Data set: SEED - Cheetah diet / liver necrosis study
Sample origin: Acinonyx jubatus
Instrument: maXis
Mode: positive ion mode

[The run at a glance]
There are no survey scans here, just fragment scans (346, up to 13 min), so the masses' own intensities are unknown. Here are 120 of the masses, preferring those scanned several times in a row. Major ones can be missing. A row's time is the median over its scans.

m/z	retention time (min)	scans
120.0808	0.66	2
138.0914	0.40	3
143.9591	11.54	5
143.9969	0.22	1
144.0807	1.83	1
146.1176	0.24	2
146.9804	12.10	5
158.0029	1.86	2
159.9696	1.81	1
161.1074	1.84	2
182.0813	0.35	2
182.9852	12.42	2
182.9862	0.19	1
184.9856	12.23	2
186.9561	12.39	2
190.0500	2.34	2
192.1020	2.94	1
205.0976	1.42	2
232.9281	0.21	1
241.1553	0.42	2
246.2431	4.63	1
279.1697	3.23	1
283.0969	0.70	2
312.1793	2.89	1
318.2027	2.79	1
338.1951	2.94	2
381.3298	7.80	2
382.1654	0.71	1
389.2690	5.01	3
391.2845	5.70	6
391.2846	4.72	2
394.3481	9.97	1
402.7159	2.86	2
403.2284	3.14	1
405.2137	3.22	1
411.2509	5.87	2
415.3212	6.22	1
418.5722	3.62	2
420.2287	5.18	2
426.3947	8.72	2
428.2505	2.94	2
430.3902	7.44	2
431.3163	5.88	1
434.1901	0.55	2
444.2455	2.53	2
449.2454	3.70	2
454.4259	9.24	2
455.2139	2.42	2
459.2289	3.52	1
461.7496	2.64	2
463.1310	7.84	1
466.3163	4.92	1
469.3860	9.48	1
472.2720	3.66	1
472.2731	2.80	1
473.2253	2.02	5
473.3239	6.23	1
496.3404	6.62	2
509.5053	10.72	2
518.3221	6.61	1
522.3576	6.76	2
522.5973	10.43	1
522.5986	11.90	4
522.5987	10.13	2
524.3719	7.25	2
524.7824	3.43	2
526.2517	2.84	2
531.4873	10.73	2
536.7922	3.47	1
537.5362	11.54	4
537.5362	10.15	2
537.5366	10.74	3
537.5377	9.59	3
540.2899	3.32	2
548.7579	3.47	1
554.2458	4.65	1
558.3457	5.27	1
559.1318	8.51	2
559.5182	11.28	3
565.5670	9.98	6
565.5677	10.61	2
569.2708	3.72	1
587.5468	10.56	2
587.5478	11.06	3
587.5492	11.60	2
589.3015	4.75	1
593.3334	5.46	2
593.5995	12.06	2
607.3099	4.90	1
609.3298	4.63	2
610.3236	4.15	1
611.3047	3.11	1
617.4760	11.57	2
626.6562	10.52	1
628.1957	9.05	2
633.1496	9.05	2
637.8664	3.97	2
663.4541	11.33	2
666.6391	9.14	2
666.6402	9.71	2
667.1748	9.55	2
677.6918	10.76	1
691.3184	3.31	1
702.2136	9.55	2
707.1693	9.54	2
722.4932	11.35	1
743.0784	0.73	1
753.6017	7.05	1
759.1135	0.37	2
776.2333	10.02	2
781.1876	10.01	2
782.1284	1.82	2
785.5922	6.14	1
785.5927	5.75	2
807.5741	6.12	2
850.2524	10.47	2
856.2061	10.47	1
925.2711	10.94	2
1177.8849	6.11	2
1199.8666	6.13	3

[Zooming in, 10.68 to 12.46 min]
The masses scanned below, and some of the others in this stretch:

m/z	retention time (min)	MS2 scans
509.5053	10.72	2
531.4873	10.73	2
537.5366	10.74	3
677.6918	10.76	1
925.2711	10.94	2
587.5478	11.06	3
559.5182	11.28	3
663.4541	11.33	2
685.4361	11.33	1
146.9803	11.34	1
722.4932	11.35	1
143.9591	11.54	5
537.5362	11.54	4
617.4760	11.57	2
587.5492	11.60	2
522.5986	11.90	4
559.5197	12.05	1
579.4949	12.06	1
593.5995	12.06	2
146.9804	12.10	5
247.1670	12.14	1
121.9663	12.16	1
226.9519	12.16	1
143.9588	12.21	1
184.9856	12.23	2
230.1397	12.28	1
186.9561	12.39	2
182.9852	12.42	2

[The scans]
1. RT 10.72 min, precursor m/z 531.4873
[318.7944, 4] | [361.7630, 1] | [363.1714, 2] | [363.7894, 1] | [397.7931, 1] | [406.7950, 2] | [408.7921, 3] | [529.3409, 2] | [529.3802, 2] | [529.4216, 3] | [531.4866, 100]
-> Ion formula C32H64N2NaO2+; adduct and structure open. Another ion of the same compound would help confirm this.

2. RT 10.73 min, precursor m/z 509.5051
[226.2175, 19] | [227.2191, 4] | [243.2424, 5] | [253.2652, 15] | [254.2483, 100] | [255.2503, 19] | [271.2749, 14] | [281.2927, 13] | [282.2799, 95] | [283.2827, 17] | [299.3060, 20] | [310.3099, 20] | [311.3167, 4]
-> Tentatively N-[2-(tetradecanoylamino)ethyl]hexadecanamide, CCCCCCCCCCCCCCCC(=O)NCCNC(=O)CCCCCCCCCCCCC or a related isomer (C32H64N2O2, [M+H]+). Likely class: Fatty Acyls.
Fragment ions: 310.3099: C20H40NO+ (loss of C12H25NO); 299.3060: C18H39N2O+; 282.2799: C18H36NO+; 271.2749: C16H35N2O+; 254.2483: C16H32NO+; 253.2652: C16H33N2+; 243.2424: C14H31N2O+; 226.2175: C14H28NO+

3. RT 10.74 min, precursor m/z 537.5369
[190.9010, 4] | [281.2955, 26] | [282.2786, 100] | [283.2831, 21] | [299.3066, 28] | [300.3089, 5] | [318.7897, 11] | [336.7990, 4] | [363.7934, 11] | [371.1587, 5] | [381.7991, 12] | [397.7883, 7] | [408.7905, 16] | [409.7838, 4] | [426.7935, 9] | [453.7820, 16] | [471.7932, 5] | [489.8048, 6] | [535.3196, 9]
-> Tentatively N-[2-(hexadecanoylamino)ethyl]hexadecanamide, CCCCCCCCCCCCCCCC(=O)NCCNC(=O)CCCCCCCCCCCCCCC or a related isomer (C34H68N2O2, [M+H]+). Likely class: Fatty Acyls. This scan alone may not settle the call.
Fragment ions: 299.3066: C18H39N2O+; 282.2786: C18H36NO+; 281.2955: C18H37N2+

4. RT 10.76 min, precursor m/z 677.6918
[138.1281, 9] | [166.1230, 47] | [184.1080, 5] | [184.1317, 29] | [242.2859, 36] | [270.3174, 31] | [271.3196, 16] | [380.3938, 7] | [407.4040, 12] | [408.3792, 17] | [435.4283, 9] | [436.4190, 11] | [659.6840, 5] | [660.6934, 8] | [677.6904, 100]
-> Low-mass fragments fit 166.1230 C10H16NO+, 138.1281 C9H16N+.

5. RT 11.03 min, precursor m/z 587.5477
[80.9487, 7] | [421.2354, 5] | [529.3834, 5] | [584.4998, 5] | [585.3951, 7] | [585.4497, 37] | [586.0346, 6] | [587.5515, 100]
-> Ion formula C36H72N2NaO2+; adduct and structure open. Another ion of the same compound would help confirm this.

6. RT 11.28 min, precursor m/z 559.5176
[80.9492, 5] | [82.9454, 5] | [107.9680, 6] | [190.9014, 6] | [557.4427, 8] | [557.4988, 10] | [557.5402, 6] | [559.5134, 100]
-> Likely inorganic or metal-containing ion. This scan alone may not settle the call.

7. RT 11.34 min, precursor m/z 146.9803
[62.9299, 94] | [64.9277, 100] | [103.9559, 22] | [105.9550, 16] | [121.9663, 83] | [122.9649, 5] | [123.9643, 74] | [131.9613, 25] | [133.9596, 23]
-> Likely inorganic or metal-containing ion.

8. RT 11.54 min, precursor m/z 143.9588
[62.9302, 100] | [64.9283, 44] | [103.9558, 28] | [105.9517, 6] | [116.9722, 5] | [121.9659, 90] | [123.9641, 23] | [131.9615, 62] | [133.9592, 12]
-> Likely inorganic or metal-containing ion.

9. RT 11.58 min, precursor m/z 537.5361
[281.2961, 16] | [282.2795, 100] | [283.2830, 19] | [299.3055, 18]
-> Tentatively N-[2-(hexadecanoylamino)ethyl]hexadecanamide, CCCCCCCCCCCCCCCC(=O)NCCNC(=O)CCCCCCCCCCCCCCC or a related isomer (C34H68N2O2, [M+H]+). Likely class: Fatty Acyls.
Fragment ions: 299.3055: C18H39N2O+; 282.2795: C18H36NO+; 281.2961: C18H37N2+

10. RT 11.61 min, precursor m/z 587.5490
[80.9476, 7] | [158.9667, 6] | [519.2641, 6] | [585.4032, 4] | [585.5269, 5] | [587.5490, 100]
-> Likely inorganic or metal-containing ion.

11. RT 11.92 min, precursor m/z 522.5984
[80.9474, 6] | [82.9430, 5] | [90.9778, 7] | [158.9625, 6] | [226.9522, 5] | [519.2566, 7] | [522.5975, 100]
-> Likely inorganic or metal-containing ion.

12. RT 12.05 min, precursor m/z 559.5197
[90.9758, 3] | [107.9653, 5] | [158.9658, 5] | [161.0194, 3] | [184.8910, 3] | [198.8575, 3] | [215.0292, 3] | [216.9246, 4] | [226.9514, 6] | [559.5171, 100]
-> Likely inorganic or metal-containing ion.

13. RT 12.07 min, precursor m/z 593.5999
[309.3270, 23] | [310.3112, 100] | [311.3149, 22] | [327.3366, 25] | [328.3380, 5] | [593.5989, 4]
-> Likely CCCCCCCCCCCCCCCCCC(=O)NCCNC(=O)CCCCCCCCCCCCCCCCC or a close isomer (C38H76N2O2, [M+H]+). Likely class: Fatty Acyls.
Fragment ions: 593.5989: precursor; 327.3366: C20H43N2O+; 310.3112: C20H40NO+; 309.3270: C20H41N2+

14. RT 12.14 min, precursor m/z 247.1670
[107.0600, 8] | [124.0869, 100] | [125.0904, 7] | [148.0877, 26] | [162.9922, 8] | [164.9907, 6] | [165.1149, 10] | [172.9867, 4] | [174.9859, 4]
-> Tentative composition C12H19N6+.
Fragment ions: 148.0877: C8H10N3+ (loss of C4H9N3); 124.0869: C6H10N3+ (loss of C6H9N3); 107.0600: C6H7N2+ (loss of C6H12N4)

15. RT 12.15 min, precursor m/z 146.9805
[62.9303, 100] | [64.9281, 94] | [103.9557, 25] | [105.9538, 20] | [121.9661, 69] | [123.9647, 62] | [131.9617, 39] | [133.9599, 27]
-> Likely inorganic or metal-containing ion.

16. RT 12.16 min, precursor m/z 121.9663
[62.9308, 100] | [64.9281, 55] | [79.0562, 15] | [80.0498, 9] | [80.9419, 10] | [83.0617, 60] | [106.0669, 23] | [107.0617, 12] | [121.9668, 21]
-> Likely inorganic or metal-containing ion. This scan alone may not settle the call.

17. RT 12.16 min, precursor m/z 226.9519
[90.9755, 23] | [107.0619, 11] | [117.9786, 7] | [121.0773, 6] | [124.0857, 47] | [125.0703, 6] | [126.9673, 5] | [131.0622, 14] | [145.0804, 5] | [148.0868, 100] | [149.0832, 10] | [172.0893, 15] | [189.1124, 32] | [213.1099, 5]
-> Likely salt cluster ion. This scan alone may not settle the call.

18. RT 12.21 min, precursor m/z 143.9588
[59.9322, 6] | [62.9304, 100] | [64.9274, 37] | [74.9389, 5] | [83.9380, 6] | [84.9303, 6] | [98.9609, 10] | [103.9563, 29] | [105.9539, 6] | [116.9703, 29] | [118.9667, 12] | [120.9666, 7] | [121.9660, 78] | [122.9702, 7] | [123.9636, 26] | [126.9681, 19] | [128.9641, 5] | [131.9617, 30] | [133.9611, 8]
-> Likely inorganic or metal-containing ion.

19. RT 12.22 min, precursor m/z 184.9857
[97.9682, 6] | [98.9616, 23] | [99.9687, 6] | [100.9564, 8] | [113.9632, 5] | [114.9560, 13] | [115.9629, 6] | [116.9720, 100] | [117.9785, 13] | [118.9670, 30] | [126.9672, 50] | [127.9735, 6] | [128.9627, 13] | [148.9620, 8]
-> Likely inorganic or metal-containing ion.

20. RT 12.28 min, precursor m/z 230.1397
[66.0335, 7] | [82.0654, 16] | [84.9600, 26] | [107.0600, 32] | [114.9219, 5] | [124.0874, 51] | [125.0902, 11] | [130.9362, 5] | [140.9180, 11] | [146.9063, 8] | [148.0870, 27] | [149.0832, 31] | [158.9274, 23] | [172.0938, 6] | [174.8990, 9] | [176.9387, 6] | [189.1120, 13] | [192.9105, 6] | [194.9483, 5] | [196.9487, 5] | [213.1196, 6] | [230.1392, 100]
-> Tentative composition C12H16N5+. This scan alone may not settle the call.
Fragment ions: 230.1392: precursor; 149.0832: C7H9N4+ (loss of C5H7N); 148.0870: C8H10N3+ (loss of C4H6N2); 124.0874: C6H10N3+ (loss of C6H6N2); 107.0600: C6H7N2+ (loss of C6H9N3); 82.0654: C5H8N+ (loss of C7H8N4); 66.0335: C4H4N+ (loss of C8H12N4)

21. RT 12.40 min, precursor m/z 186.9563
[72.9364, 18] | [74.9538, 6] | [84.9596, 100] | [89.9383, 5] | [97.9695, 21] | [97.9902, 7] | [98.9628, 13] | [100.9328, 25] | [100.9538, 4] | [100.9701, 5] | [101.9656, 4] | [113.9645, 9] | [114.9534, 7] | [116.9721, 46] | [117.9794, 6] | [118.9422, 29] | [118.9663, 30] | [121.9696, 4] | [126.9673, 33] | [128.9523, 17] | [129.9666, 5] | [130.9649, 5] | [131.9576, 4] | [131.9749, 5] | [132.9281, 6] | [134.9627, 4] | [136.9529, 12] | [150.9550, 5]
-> Likely inorganic or metal-containing ion.

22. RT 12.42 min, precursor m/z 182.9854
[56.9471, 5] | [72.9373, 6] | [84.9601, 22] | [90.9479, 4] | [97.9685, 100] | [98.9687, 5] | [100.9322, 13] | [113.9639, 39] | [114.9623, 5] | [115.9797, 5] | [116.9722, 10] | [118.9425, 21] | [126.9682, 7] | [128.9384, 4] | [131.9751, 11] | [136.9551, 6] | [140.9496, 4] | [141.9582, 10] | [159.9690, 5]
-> Likely inorganic or metal-containing ion.

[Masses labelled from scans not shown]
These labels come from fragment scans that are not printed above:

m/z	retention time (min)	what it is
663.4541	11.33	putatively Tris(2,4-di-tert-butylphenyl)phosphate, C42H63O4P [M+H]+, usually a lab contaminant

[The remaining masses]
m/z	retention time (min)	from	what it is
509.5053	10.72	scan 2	tentatively N-[2-(tetradecanoylamino)ethyl]hexadecanamide or an isomer, C32H64N2O2 [M+H]+, usually a lab contaminant
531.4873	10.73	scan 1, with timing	probably [M+Na]+ of the molecule that gives 509.5053 (C32H64N2O2), usually a lab contaminant
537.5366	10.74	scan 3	tentatively N-[2-(hexadecanoylamino)ethyl]hexadecanamide or an isomer, C34H68N2O2 [M+H]+, usually a lab contaminant
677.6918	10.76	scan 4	unassigned
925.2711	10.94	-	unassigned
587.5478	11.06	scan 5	probably C36H72N2NaO2+
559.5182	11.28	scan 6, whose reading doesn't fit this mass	unassigned
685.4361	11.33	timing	probably [M+Na]+ of the molecule that gives 663.4541 (putatively Tris(2,4-di-tert-butylphenyl)phosphate), usually a lab contaminant
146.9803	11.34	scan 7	probably an inorganic or metal-containing ion
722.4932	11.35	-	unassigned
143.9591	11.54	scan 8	probably an inorganic or metal-containing ion
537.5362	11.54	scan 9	tentatively N-[2-(hexadecanoylamino)ethyl]hexadecanamide or an isomer, C34H68N2O2 [M+H]+, usually a lab contaminant
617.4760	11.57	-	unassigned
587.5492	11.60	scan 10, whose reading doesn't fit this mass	unassigned
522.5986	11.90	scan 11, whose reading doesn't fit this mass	unassigned
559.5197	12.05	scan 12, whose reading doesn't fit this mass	unassigned
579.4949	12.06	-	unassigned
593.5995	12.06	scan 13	likely CCCCCCCCCCCCCCCCCC(=O)NCCNC(=O)CCCCCCCCCCCCCCCCC or an isomer, C38H76N2O2 [M+H]+, usually a lab contaminant
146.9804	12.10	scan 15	probably an inorganic or metal-containing ion
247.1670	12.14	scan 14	tentatively C12H19N6+
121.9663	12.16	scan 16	probably an inorganic or metal-containing ion
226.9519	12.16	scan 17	probably a salt cluster ion
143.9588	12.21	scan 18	probably an inorganic or metal-containing ion
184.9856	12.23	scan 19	probably an inorganic or metal-containing ion
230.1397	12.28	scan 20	tentatively C12H16N5+
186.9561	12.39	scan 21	probably an inorganic or metal-containing ion
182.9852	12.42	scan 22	probably an inorganic or metal-containing ion

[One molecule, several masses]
- At 10.72 min, 2 masses probably come from one molecule, tentatively N-[2-(tetradecanoylamino)ethyl]hexadecanamide or an isomer (C32H64N2O2), usually a lab contaminant: 509.5053 [M+H]+ and 531.4873 [M+Na]+.
- At 11.33 min, 2 masses probably come from one molecule, putatively Tris(2,4-di-tert-butylphenyl)phosphate (C42H63O4P), usually a lab contaminant: 663.4541 [M+H]+ and 685.4361 [M+Na]+.